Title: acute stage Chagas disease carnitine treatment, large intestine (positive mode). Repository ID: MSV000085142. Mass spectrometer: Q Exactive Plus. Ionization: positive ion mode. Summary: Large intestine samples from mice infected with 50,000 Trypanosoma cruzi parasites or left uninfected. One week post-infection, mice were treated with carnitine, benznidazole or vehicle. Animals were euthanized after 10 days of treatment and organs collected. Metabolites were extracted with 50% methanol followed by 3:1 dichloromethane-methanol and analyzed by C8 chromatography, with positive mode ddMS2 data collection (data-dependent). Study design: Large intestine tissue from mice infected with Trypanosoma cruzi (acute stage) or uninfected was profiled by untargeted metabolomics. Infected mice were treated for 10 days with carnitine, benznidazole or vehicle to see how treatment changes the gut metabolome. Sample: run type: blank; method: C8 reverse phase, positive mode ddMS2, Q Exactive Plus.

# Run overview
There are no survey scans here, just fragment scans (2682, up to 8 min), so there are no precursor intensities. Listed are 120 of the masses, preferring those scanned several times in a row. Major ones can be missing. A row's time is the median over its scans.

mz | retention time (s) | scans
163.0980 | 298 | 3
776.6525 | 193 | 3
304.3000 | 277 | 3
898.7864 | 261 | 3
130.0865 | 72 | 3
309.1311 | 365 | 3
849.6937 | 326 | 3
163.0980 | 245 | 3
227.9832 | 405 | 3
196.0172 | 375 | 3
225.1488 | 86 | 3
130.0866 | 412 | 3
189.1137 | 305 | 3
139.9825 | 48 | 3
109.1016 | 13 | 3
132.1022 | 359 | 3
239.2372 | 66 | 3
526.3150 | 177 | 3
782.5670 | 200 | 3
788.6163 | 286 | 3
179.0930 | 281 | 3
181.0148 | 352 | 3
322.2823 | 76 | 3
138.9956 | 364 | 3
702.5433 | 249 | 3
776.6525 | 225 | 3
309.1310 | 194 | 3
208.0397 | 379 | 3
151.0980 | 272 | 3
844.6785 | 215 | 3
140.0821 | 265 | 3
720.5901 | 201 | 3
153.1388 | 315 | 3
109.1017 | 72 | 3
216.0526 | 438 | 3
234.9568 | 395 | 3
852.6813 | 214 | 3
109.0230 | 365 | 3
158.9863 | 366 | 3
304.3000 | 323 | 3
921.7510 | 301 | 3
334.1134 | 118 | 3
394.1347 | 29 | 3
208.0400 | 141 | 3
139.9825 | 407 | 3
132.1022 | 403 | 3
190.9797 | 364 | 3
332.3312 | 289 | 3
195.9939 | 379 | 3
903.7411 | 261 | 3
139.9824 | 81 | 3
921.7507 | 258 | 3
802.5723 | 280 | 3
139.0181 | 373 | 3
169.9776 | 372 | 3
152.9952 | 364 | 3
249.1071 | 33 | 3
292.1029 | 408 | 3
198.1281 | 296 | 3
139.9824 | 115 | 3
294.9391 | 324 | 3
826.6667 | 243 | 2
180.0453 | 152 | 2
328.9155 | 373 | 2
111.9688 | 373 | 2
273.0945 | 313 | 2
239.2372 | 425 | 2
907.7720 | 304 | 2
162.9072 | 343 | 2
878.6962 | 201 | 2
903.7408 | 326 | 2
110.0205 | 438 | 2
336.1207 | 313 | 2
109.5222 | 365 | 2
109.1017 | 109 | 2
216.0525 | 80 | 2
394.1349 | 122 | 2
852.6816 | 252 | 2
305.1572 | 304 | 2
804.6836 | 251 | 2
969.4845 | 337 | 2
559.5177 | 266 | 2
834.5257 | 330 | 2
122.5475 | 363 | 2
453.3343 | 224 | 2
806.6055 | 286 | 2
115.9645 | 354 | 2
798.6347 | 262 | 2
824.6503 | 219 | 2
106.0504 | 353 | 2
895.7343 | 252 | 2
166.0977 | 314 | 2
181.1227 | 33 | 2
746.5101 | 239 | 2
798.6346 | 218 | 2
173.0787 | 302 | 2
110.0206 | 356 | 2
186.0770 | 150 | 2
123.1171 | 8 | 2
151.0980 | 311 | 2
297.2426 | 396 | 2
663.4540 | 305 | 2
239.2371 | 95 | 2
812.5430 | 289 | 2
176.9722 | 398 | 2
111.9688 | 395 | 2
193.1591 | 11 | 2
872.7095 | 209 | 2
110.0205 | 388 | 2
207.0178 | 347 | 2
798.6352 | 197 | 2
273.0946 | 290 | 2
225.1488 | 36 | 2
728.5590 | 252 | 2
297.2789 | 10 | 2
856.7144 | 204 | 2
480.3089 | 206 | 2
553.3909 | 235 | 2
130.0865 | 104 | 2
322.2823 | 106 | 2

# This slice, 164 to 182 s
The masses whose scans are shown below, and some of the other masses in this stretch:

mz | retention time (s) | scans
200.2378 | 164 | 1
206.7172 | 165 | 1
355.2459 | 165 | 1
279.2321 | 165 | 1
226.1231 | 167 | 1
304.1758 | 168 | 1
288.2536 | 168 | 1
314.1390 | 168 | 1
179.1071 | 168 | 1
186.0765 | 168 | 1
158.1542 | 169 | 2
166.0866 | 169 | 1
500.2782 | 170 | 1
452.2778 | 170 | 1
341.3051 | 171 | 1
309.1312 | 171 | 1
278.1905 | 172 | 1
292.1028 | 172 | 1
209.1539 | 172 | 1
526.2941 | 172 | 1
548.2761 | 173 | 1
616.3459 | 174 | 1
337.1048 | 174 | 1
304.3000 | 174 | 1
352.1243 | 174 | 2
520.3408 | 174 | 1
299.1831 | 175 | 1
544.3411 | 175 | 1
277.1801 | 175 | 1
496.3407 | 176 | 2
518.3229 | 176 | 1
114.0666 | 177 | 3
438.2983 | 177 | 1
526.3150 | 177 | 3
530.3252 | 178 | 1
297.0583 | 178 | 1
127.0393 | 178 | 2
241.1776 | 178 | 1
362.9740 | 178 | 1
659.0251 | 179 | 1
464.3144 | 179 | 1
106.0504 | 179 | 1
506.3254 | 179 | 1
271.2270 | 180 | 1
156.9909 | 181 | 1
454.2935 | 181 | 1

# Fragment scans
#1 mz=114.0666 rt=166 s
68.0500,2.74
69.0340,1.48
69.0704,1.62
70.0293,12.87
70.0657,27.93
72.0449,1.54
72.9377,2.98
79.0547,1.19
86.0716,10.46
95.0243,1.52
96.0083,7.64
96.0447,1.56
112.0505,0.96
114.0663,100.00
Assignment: C4H8N3O+; most likely C4H7N3O as [M+H]+. No structure assigned.

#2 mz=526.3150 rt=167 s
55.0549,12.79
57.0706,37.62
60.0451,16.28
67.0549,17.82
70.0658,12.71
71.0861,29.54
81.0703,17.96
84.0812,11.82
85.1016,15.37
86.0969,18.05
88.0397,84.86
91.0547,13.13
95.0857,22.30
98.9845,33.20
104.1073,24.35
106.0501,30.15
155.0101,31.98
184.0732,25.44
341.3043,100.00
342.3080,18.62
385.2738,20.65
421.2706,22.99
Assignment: Ion formula C24H49NO9P+; adduct and structure open.
Assigned peaks: 55.0549 C4H7+ | 57.0706 C4H9+ | 60.0451 C2H6NO+ | 67.0549 C5H7+ | 70.0658 C4H8N+ | 71.0861 C5H11+ | 81.0703 C6H9+ | 84.0812 C5H10N+ | 85.1016 C6H13+ | 86.0969 C5H12N+ | 88.0397 C3H6NO2+ | 91.0547 C7H7+ | 95.0857 C7H11+ | 98.9845 H4O4P+ | 104.1073 C5H14NO+ | 106.0501 C3H8NO3+ | 155.0101 C3H8O5P+ | 184.0732 C5H15NO4P+

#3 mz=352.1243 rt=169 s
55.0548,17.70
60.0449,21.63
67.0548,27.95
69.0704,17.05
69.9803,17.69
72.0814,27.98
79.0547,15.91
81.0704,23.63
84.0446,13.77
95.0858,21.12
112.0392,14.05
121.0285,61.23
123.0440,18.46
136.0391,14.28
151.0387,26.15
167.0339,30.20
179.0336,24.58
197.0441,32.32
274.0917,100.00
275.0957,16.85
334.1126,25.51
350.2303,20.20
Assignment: C13H22NO10+; most likely C13H21NO10 as [M+H]+. No structure assigned. Likely class: Organooxygen compounds.
Possible structures for C13H21NO10 [M+H]+ (probability): N-Acetyl-9-O-acetylneuraminic acid, CC(=O)NC1C(O)CC(O)(C(=O)O)OC1C(O)C(O)COC(C)=O, p=0.12 | CC(=O)NC1C(OC(C)=O)CC(O)(C(=O)O)OC1C(O)C(O)CO, p=0.10 | 7-O-Acetyl-N-acetylneuraminic acid, CC(=O)NC1C(O)CC(O)(C(=O)O)OC1C(OC(C)=O)C(O)CO, p=0.04 | CC(=O)NC1C(O)CC(OC(C)=O)(C(=O)O)OC1C(O)C(O)CO, p=0.03 | other, p=0.71
Assigned peaks: 55.0548 C4H7+ | 60.0449 C2H6NO+ | 67.0548 C5H7+ | 69.0704 C5H9+ | 72.0814 C4H10N+ | 79.0547 C6H7+ | 81.0704 C6H9+ | 84.0446 C4H6NO+ | 95.0858 C7H11+ | 112.0392 C5H6NO2+ | 121.0285 C7H5O2+ | 123.0440 C7H7O2+ | 136.0391 C7H6NO2+ | 151.0387 C8H7O3+ | 167.0339 C8H7O4+ | 179.0336 C9H7O4+

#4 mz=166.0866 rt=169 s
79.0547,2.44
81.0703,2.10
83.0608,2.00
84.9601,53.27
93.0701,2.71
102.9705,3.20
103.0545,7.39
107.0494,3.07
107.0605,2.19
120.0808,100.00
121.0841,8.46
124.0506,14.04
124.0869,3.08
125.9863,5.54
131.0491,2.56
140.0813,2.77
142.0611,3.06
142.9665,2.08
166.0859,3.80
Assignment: Tentatively Phenylalanine, NC(Cc1ccccc1)C(=O)O (C9H11NO2, [M+H]+).
Possible structures for C9H11NO2 [M+H]+ (probability): Phenylalanine, NC(Cc1ccccc1)C(=O)O, p=0.55 | other, p=0.45
Assigned peaks: 103.0545 C8H7+ (CH5NO2 lost) | 120.0808 C8H10N+ (CH2O2 lost) | 166.0859 C9H12NO2+ precursor

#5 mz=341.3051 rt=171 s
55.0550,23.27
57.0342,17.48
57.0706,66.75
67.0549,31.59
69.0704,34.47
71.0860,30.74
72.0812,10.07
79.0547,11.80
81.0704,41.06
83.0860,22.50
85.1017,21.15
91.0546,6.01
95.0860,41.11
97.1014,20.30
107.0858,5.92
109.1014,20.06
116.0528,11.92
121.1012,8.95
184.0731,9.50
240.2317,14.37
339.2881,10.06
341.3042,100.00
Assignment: Tentatively the lipid MG 18:0 (C21H42O4, [M+H-H2O]+).
Assigned peaks: 55.0550 C4H7+ | 57.0342 C3H5O+ | 57.0706 C4H9+ | 67.0549 C5H7+ | 69.0704 C5H9+ | 71.0860 C5H11+ | 79.0547 C6H7+ | 81.0704 C6H9+ | 83.0860 C6H11+ | 85.1017 C6H13+ | 91.0546 C7H7+ | 95.0860 C7H11+ | 97.1014 C7H13+ | 107.0858 C8H11+ | 109.1014 C8H13+ | 121.1012 C9H13+ | 341.3042 C21H41O3+ precursor

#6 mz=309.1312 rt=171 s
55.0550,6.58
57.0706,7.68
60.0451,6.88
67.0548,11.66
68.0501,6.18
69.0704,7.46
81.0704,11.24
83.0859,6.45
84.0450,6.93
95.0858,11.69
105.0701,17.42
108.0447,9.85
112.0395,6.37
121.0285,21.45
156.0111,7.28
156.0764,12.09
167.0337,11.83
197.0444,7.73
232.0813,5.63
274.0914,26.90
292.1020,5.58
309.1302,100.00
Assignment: Small ions: 112.0395 C5H6NO2+, 108.0447 C6H6NO+, 105.0701 C8H9+, 95.0858 C7H11+, 84.0450 C4H6NO+, 83.0859 C6H11+, 81.0704 C6H9+, 69.0704 C5H9+, 68.0501 C4H6N+, 67.0548 C5H7+. Possible markers: 84.0450 (glutamate or glutamine fragment).

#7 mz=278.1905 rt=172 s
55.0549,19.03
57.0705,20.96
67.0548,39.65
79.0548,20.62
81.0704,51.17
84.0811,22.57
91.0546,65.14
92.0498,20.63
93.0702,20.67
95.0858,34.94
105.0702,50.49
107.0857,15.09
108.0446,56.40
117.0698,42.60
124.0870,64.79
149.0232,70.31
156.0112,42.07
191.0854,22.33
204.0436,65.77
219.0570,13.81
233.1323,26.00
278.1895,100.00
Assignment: Ion formula C20H24N+; adduct and structure open.
Assigned peaks: 55.0549 C4H7+ | 57.0705 C4H9+ | 67.0548 C5H7+ | 79.0548 C6H7+ | 81.0704 C6H9+ | 84.0811 C5H10N+ | 91.0546 C7H7+ | 92.0498 C6H6N+ | 93.0702 C7H9+ | 95.0858 C7H11+ | 105.0702 C8H9+ | 107.0857 C8H11+ | 117.0698 C9H9+ | 191.0854 C15H11+ (C5H13N lost) | 233.1323 C18H17+ (C2H7N lost) | 278.1895 C20H24N+ precursor

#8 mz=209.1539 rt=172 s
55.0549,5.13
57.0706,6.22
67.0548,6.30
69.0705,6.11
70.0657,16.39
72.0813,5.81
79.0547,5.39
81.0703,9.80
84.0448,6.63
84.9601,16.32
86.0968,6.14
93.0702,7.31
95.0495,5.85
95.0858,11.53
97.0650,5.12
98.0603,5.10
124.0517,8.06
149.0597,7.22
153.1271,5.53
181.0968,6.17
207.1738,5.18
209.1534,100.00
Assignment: Small ions: 97.0650 C6H9O+, 95.0858 C7H11+, 95.0495 C6H7O+, 93.0702 C7H9+, 86.0968 C5H12N+, 81.0703 C6H9+, 79.0547 C6H7+, 72.0813 C4H10N+, 69.0705 C5H9+, 67.0548 C5H7+. Possible markers: 86.0968 (leucine or isoleucine immonium).

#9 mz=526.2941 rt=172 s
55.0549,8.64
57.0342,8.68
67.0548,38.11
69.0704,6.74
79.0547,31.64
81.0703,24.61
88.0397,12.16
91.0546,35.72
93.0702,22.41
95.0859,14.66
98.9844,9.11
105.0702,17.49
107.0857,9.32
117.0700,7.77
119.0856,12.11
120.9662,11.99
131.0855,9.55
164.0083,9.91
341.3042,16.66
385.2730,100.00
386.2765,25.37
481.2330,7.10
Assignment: Tentative composition C27H45NO7P+.
Assigned peaks: 55.0549 C4H7+ | 57.0342 C3H5O+ | 67.0548 C5H7+ | 69.0704 C5H9+ | 79.0547 C6H7+ | 81.0703 C6H9+ | 88.0397 C3H6NO2+ | 91.0546 C7H7+ | 93.0702 C7H9+ | 95.0859 C7H11+ | 98.9844 H4O4P+ | 105.0702 C8H9+ | 107.0857 C8H11+ | 117.0700 C9H9+ | 119.0856 C9H11+ | 131.0855 C10H11+

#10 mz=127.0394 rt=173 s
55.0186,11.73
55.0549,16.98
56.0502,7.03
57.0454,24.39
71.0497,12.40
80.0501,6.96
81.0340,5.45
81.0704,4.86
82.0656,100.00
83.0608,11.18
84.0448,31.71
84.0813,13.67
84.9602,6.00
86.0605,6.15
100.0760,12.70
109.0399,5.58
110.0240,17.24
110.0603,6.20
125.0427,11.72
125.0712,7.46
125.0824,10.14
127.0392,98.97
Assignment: Small ions: 81.0340 C5H5O+, 71.0497 C4H7O+.

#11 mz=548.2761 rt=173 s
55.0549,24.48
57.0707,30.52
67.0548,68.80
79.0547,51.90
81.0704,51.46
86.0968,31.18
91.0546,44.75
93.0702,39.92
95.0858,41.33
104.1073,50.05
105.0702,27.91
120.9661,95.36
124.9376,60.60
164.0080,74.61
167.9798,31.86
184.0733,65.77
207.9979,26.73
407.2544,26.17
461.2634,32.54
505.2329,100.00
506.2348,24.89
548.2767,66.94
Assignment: Tentative composition C27H44NNaO7P+. This scan alone may not settle the call.
Assigned peaks: 55.0549 C4H7+ | 57.0707 C4H9+ | 67.0548 C5H7+ | 79.0547 C6H7+ | 81.0704 C6H9+ | 86.0968 C5H12N+ | 91.0546 C7H7+ | 93.0702 C7H9+ | 95.0858 C7H11+ | 104.1073 C5H14NO+ | 105.0702 C8H9+ | 164.0080 C2H8NNaO4P+ | 207.9979 C3H8NNaO6P+ | 505.2329 C25H39NaO7P+ (C2H5N lost) | 548.2767 C27H44NNaO7P+ precursor

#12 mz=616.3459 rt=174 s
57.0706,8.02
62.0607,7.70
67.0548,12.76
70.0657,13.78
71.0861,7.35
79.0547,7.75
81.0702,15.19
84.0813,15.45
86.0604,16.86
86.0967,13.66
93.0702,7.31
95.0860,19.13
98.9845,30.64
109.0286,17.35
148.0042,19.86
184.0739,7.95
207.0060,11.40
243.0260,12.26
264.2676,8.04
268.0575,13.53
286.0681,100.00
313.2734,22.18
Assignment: C27H55NO12P+; most likely C27H54NO12P as [M+H]+. No structure assigned. Likely class: Glycerophospholipids. This scan alone may not settle the call.
Possible structures for C27H54NO12P [M+H]+ (probability): CCCCCCCCCCCCCCCC(=O)OCC(O)COP(=O)(O)OCCNCC1(O)OCC(O)C(O)C1O, p=0.21 | CCCCCCCCCCCCCCCC(=O)OC(CO)COP(=O)(O)OCCNCC1(O)OCC(O)C(O)C1O, p=0.08 | other, p=0.71
Assigned peaks: 57.0706 C4H9+ | 62.0607 C2H8NO+ | 67.0548 C5H7+ | 70.0657 C4H8N+ | 71.0861 C5H11+ | 79.0547 C6H7+ | 81.0702 C6H9+ | 84.0813 C5H10N+ | 86.0604 C4H8NO+ | 86.0967 C5H12N+ | 93.0702 C7H9+ | 95.0860 C7H11+ | 98.9845 H4O4P+ | 109.0286 C6H5O2+ | 184.0739 C5H15NO4P+ | 207.0060 C6H8O6P+ | 243.0260 C6H12O8P+ | 268.0575 C12H12O7+• | 286.0681 C12H14O8+•

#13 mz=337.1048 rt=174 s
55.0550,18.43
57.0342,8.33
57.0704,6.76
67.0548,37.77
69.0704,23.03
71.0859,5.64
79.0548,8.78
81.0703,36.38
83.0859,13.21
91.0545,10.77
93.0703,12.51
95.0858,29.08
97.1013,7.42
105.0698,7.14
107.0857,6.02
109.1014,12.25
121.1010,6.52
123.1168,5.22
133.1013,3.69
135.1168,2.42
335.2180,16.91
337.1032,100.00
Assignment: Candidate ion formulas, none certain: C13H22O8P+, score 0.53; C18H18NaO5+, score 0.11. Assuming C13H22O8P+: fragment formulas: 135.1168 C10H15+, 133.1013 C10H13+, 123.1168 C9H15+, 121.1010 C9H13+, 109.1014 C8H13+, 107.0857 C8H11+, 105.0698 C8H9+, 97.1013 C7H13+, 95.0858 C7H11+, 93.0703 C7H9+, 91.0545 C7H7+, 83.0859 C6H11+, 81.0703 C6H9+, 79.0548 C6H7+, 71.0859 C5H11+, 69.0704 C5H9+, 67.0548 C5H7+, 57.0704 C4H9+, 57.0342 C3H5O+, 55.0550 C4H7+.

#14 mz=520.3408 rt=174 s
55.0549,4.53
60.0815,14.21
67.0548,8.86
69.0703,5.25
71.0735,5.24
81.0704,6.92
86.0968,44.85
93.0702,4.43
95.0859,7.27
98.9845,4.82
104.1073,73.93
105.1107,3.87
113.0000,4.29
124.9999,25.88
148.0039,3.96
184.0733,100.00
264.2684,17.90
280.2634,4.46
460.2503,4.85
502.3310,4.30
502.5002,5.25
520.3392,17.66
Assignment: C26H51NO7P+; most likely C26H50NO7P as [M+H]+. No structure assigned. Likely class: Glycerophospholipids.
Assigned peaks: 55.0549 C4H7+ | 60.0815 C3H10N+ | 67.0548 C5H7+ | 69.0703 C5H9+ | 81.0704 C6H9+ | 86.0968 C5H12N+ | 93.0702 C7H9+ | 95.0859 C7H11+ | 98.9845 H4O4P+ | 104.1073 C5H14NO+ | 113.0000 CH6O4P+ | 124.9999 C2H6O4P+ | 184.0733 C5H15NO4P+ | 264.2684 C18H34N+ | 280.2634 C18H34NO+ | 502.3310 C26H49NO6P+ (H2O lost) | 520.3392 C26H51NO7P+ precursor

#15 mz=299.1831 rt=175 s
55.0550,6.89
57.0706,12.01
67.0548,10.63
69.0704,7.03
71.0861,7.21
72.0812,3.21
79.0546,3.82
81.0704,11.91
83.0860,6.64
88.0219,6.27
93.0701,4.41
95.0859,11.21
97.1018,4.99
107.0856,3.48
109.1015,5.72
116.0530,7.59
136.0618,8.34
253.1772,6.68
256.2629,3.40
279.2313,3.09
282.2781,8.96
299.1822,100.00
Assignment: Neutral losses: CH2O2 to 253.1772. Small ions: 136.0618 C5H6N5+, 109.1015 C8H13+, 107.0856 C8H11+, 97.1018 C7H13+, 95.0859 C7H11+, 93.0701 C7H9+, 83.0860 C6H11+, 81.0704 C6H9+, 79.0546 C6H7+, 72.0812 C4H10N+, 71.0861 C5H11+, 69.0704 C5H9+, 67.0548 C5H7+. Possible markers: 136.0618 (protonated adenine).

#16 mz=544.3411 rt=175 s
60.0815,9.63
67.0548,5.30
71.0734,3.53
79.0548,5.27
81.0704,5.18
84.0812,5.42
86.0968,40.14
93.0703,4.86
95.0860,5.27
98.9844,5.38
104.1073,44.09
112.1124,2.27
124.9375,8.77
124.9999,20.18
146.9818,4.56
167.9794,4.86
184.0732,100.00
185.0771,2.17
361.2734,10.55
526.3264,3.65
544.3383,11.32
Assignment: Tentatively the lipid LPC 20:4 (C28H50NO7P, [M+H]+).
Assigned peaks: 60.0815 C3H10N+ | 67.0548 C5H7+ | 79.0548 C6H7+ | 81.0704 C6H9+ | 84.0812 C5H10N+ | 86.0968 C5H12N+ | 93.0703 C7H9+ | 95.0860 C7H11+ | 98.9844 H4O4P+ | 104.1073 C5H14NO+ | 124.9999 C2H6O4P+ | 184.0732 C5H15NO4P+ | 361.2734 C23H37O3+ | 544.3383 C28H51NO7P+ precursor

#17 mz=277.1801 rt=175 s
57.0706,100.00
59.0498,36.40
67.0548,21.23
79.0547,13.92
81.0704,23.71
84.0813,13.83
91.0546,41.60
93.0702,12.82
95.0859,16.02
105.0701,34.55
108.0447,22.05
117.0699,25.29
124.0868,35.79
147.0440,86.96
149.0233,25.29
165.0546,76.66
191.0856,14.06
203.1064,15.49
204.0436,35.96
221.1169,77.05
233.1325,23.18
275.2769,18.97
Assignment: Neutral losses: C4H8 to 221.1169. Small ions: 149.0233 C8H5O3+, 117.0699 C9H9+, 105.0701 C8H9+, 95.0859 C7H11+, 93.0702 C7H9+, 91.0546 C7H7+, 84.0813 C5H10N+, 81.0704 C6H9+, 79.0547 C6H7+, 67.0548 C5H7+. Possible markers: 149.0233 (phthalate), 91.0546 (benzyl or tropylium).

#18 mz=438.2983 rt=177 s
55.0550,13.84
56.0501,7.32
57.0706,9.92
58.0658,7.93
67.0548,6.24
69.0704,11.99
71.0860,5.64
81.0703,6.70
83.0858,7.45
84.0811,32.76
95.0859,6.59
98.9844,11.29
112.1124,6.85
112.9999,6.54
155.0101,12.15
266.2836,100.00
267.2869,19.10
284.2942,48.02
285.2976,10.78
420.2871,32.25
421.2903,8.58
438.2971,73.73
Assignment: Ion formula C21H45NO6P+; adduct and structure open.

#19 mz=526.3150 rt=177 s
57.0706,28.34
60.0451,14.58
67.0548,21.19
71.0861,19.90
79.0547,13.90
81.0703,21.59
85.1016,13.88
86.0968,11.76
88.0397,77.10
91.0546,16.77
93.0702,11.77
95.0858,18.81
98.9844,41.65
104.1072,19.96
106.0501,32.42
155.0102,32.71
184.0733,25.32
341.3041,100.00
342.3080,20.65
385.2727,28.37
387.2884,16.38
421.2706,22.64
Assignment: Ion formula C24H49NO9P+; adduct and structure open.
Assigned peaks: 57.0706 C4H9+ | 60.0451 C2H6NO+ | 67.0548 C5H7+ | 71.0861 C5H11+ | 79.0547 C6H7+ | 81.0703 C6H9+ | 85.1016 C6H13+ | 86.0968 C5H12N+ | 88.0397 C3H6NO2+ | 91.0546 C7H7+ | 93.0702 C7H9+ | 95.0858 C7H11+ | 98.9844 H4O4P+ | 104.1072 C5H14NO+ | 106.0501 C3H8NO3+ | 155.0102 C3H8O5P+ | 184.0733 C5H15NO4P+ | 385.2727 C18H42O6P+

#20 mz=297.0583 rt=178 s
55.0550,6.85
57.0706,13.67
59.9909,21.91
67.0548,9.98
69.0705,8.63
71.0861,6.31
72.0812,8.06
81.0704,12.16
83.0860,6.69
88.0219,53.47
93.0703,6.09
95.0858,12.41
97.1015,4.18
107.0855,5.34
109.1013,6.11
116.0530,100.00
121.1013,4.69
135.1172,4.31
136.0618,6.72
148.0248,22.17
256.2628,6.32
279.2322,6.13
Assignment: Tentative composition C9H17N2O5S2+. The call may need more than this one scan.
Assigned peaks: 55.0550 C4H7+ | 57.0706 C4H9+ | 59.9909 CH2NS+ | 67.0548 C5H7+ | 69.0705 C5H9+ | 71.0861 C5H11+ | 72.0812 C4H10N+ | 81.0704 C6H9+ | 83.0860 C6H11+ | 88.0219 C3H6NS+ | 93.0703 C7H9+ | 95.0858 C7H11+ | 97.1015 C7H13+ | 107.0855 C8H11+ | 109.1013 C8H13+ | 116.0530 C5H10NS+ | 121.1013 C9H13+

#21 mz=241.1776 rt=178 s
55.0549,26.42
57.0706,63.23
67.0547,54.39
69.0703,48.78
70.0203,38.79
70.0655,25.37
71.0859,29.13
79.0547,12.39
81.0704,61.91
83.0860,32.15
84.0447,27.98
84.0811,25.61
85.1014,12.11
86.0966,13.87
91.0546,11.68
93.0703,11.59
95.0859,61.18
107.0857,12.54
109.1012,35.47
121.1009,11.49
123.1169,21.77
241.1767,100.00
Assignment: Small ions: 85.1014 C6H13+, 71.0859 C5H11+.

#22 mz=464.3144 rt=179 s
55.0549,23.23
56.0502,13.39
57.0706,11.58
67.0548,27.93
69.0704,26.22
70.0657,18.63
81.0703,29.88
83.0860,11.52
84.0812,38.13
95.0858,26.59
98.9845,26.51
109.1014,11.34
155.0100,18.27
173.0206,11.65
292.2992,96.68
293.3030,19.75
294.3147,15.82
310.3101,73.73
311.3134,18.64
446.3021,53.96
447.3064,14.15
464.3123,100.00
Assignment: C23H47NO6P+; most likely C23H46NO6P as [M+H]+. No structure assigned.
Possible structures for C23H46NO6P [M+H]+ (probability): CCCCCC=CCC=CCCCCCCCCNCCOP(=O)(O)OCC(O)CO (in silico), p=0.13 | other, p=0.87
Assigned peaks: 55.0549 C4H7+ | 56.0502 C3H6N+ | 57.0706 C4H9+ | 67.0548 C5H7+ | 69.0704 C5H9+ | 70.0657 C4H8N+ | 81.0703 C6H9+ | 83.0860 C6H11+ | 84.0812 C5H10N+ | 95.0858 C7H11+ | 98.9845 H4O4P+ | 109.1014 C8H13+ | 155.0100 C3H8O5P+ | 173.0206 C3H10O6P+ | 464.3123 C23H47NO6P+ precursor

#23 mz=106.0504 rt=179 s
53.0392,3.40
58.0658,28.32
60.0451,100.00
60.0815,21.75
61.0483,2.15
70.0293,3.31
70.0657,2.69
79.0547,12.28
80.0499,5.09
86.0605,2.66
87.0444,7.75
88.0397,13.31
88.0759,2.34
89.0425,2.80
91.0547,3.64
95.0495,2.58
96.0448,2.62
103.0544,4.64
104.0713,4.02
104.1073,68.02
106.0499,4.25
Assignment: Tentatively SERINE, NC(CO)C(=O)O (C3H7NO3, [M+H]+).

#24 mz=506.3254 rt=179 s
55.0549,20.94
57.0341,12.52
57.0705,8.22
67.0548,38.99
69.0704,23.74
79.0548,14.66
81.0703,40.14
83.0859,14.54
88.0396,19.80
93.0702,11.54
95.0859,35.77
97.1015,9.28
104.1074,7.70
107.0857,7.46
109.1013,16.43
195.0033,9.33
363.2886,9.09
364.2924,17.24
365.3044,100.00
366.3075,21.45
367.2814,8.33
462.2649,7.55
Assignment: Ion formula C25H49NO7P+; adduct and structure open. Likely class: Glycerophospholipids.
Assigned peaks: 55.0549 C4H7+ | 57.0341 C3H5O+ | 57.0705 C4H9+ | 67.0548 C5H7+ | 69.0704 C5H9+ | 79.0548 C6H7+ | 81.0703 C6H9+ | 83.0859 C6H11+ | 88.0396 C3H6NO2+ | 93.0702 C7H9+ | 95.0859 C7H11+ | 97.1015 C7H13+ | 104.1074 C5H14NO+ | 107.0857 C8H11+ | 109.1013 C8H13+

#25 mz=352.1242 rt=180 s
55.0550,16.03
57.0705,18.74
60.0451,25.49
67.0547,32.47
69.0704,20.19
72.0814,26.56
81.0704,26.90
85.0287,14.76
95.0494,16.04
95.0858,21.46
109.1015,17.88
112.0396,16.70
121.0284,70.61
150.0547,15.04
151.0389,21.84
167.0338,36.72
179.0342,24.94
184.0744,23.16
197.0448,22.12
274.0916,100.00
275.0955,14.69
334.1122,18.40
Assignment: C13H22NO10+; most likely C13H21NO10 as [M+H]+. No structure assigned.
Possible structures for C13H21NO10 [M+H]+ (probability): N-Acetyl-9-O-acetylneuraminic acid, CC(=O)NC1C(O)CC(O)(C(=O)O)OC1C(O)C(O)COC(C)=O, p=0.12 | CC(=O)NC1C(OC(C)=O)CC(O)(C(=O)O)OC1C(O)C(O)CO, p=0.10 | 7-O-Acetyl-N-acetylneuraminic acid, CC(=O)NC1C(O)CC(O)(C(=O)O)OC1C(OC(C)=O)C(O)CO, p=0.04 | CC(=O)NC1C(O)CC(OC(C)=O)(C(=O)O)OC1C(O)C(O)CO, p=0.03 | other, p=0.71
Assigned peaks: 55.0550 C4H7+ | 57.0705 C4H9+ | 60.0451 C2H6NO+ | 67.0547 C5H7+ | 69.0704 C5H9+ | 72.0814 C4H10N+ | 81.0704 C6H9+ | 85.0287 C4H5O2+ | 95.0494 C6H7O+ | 95.0858 C7H11+ | 109.1015 C8H13+ | 112.0396 C5H6NO2+ | 121.0284 C7H5O2+ | 150.0547 C8H8NO2+ | 151.0389 C8H7O3+ | 167.0338 C8H7O4+ | 179.0342 C9H7O4+

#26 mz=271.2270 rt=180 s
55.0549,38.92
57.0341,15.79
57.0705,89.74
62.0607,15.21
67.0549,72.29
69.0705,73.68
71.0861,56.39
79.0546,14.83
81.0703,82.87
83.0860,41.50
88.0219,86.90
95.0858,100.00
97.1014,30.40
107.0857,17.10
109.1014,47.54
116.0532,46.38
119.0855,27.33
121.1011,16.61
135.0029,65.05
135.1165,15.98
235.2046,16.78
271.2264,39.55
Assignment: Ion formula C16H31O3+; adduct and structure open.
Assigned peaks: 55.0549 C4H7+ | 57.0341 C3H5O+ | 57.0705 C4H9+ | 67.0549 C5H7+ | 69.0705 C5H9+ | 71.0861 C5H11+ | 79.0546 C6H7+ | 81.0703 C6H9+ | 83.0860 C6H11+ | 95.0858 C7H11+ | 97.1014 C7H13+ | 107.0857 C8H11+ | 109.1014 C8H13+ | 119.0855 C9H11+ | 121.1011 C9H13+ | 135.1165 C10H15+ | 271.2264 C16H31O3+ precursor

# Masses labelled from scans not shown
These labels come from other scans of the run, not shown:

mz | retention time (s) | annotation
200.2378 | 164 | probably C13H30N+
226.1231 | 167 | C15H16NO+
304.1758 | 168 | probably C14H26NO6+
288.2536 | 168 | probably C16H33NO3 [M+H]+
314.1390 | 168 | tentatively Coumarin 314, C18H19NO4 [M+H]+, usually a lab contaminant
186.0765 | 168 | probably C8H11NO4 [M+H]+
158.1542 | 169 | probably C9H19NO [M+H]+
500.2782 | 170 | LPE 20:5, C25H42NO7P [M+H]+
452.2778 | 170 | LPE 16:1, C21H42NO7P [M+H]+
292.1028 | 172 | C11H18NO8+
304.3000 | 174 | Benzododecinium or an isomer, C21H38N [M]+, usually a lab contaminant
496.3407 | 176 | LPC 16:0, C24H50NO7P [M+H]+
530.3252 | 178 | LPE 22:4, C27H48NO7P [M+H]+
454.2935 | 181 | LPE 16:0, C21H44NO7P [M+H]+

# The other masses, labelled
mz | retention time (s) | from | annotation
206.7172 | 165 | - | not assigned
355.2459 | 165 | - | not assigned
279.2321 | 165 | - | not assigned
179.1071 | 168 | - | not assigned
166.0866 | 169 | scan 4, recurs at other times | tentatively Phenylalanine, C9H11NO2 [M+H]+ (perhaps background, or a peak's tail)
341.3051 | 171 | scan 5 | tentatively MG 18:0, C21H42O4 [M+H-H2O]+
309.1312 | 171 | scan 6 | not assigned
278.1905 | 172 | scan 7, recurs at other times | C20H24N+ (perhaps background, or a peak's tail)
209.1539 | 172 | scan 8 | not assigned
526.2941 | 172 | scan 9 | tentatively C27H45NO7P+
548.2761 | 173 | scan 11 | tentatively C27H44NNaO7P+
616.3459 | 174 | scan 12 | probably C27H54NO12P [M+H]+
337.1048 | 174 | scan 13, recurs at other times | not assigned (perhaps background, or a peak's tail)
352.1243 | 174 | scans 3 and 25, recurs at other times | probably C13H21NO10 [M+H]+ (perhaps background, or a peak's tail)
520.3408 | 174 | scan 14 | probably C26H50NO7P [M+H]+
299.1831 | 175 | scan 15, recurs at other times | not assigned (perhaps background, or a peak's tail)
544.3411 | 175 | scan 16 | tentatively LPC 20:4, C28H50NO7P [M+H]+
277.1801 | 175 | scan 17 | not assigned
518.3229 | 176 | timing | probably [M+Na]+ of the molecule that gives 496.3407 (LPC 16:0)
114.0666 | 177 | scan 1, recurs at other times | probably C4H7N3O [M+H]+ (perhaps background, or a peak's tail)
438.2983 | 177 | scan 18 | probably C21H45NO6P+
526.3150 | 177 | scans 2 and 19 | C24H49NO9P+
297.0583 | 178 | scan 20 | tentatively C9H17N2O5S2+
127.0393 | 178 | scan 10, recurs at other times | not assigned (perhaps background, or a peak's tail)
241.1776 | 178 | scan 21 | not assigned
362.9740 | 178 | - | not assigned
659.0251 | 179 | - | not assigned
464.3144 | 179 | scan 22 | probably C23H46NO6P [M+H]+
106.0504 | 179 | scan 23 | tentatively SERINE, C3H7NO3 [M+H]+
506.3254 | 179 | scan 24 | C25H49NO7P+
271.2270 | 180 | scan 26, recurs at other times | C16H31O3+ (perhaps background, or a peak's tail)
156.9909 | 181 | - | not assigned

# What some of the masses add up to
- At 176 s, 2 masses probably come from one molecule, LPC 16:0 (C24H50NO7P): 496.3407 [M+H]+ and 518.3229 [M+Na]+.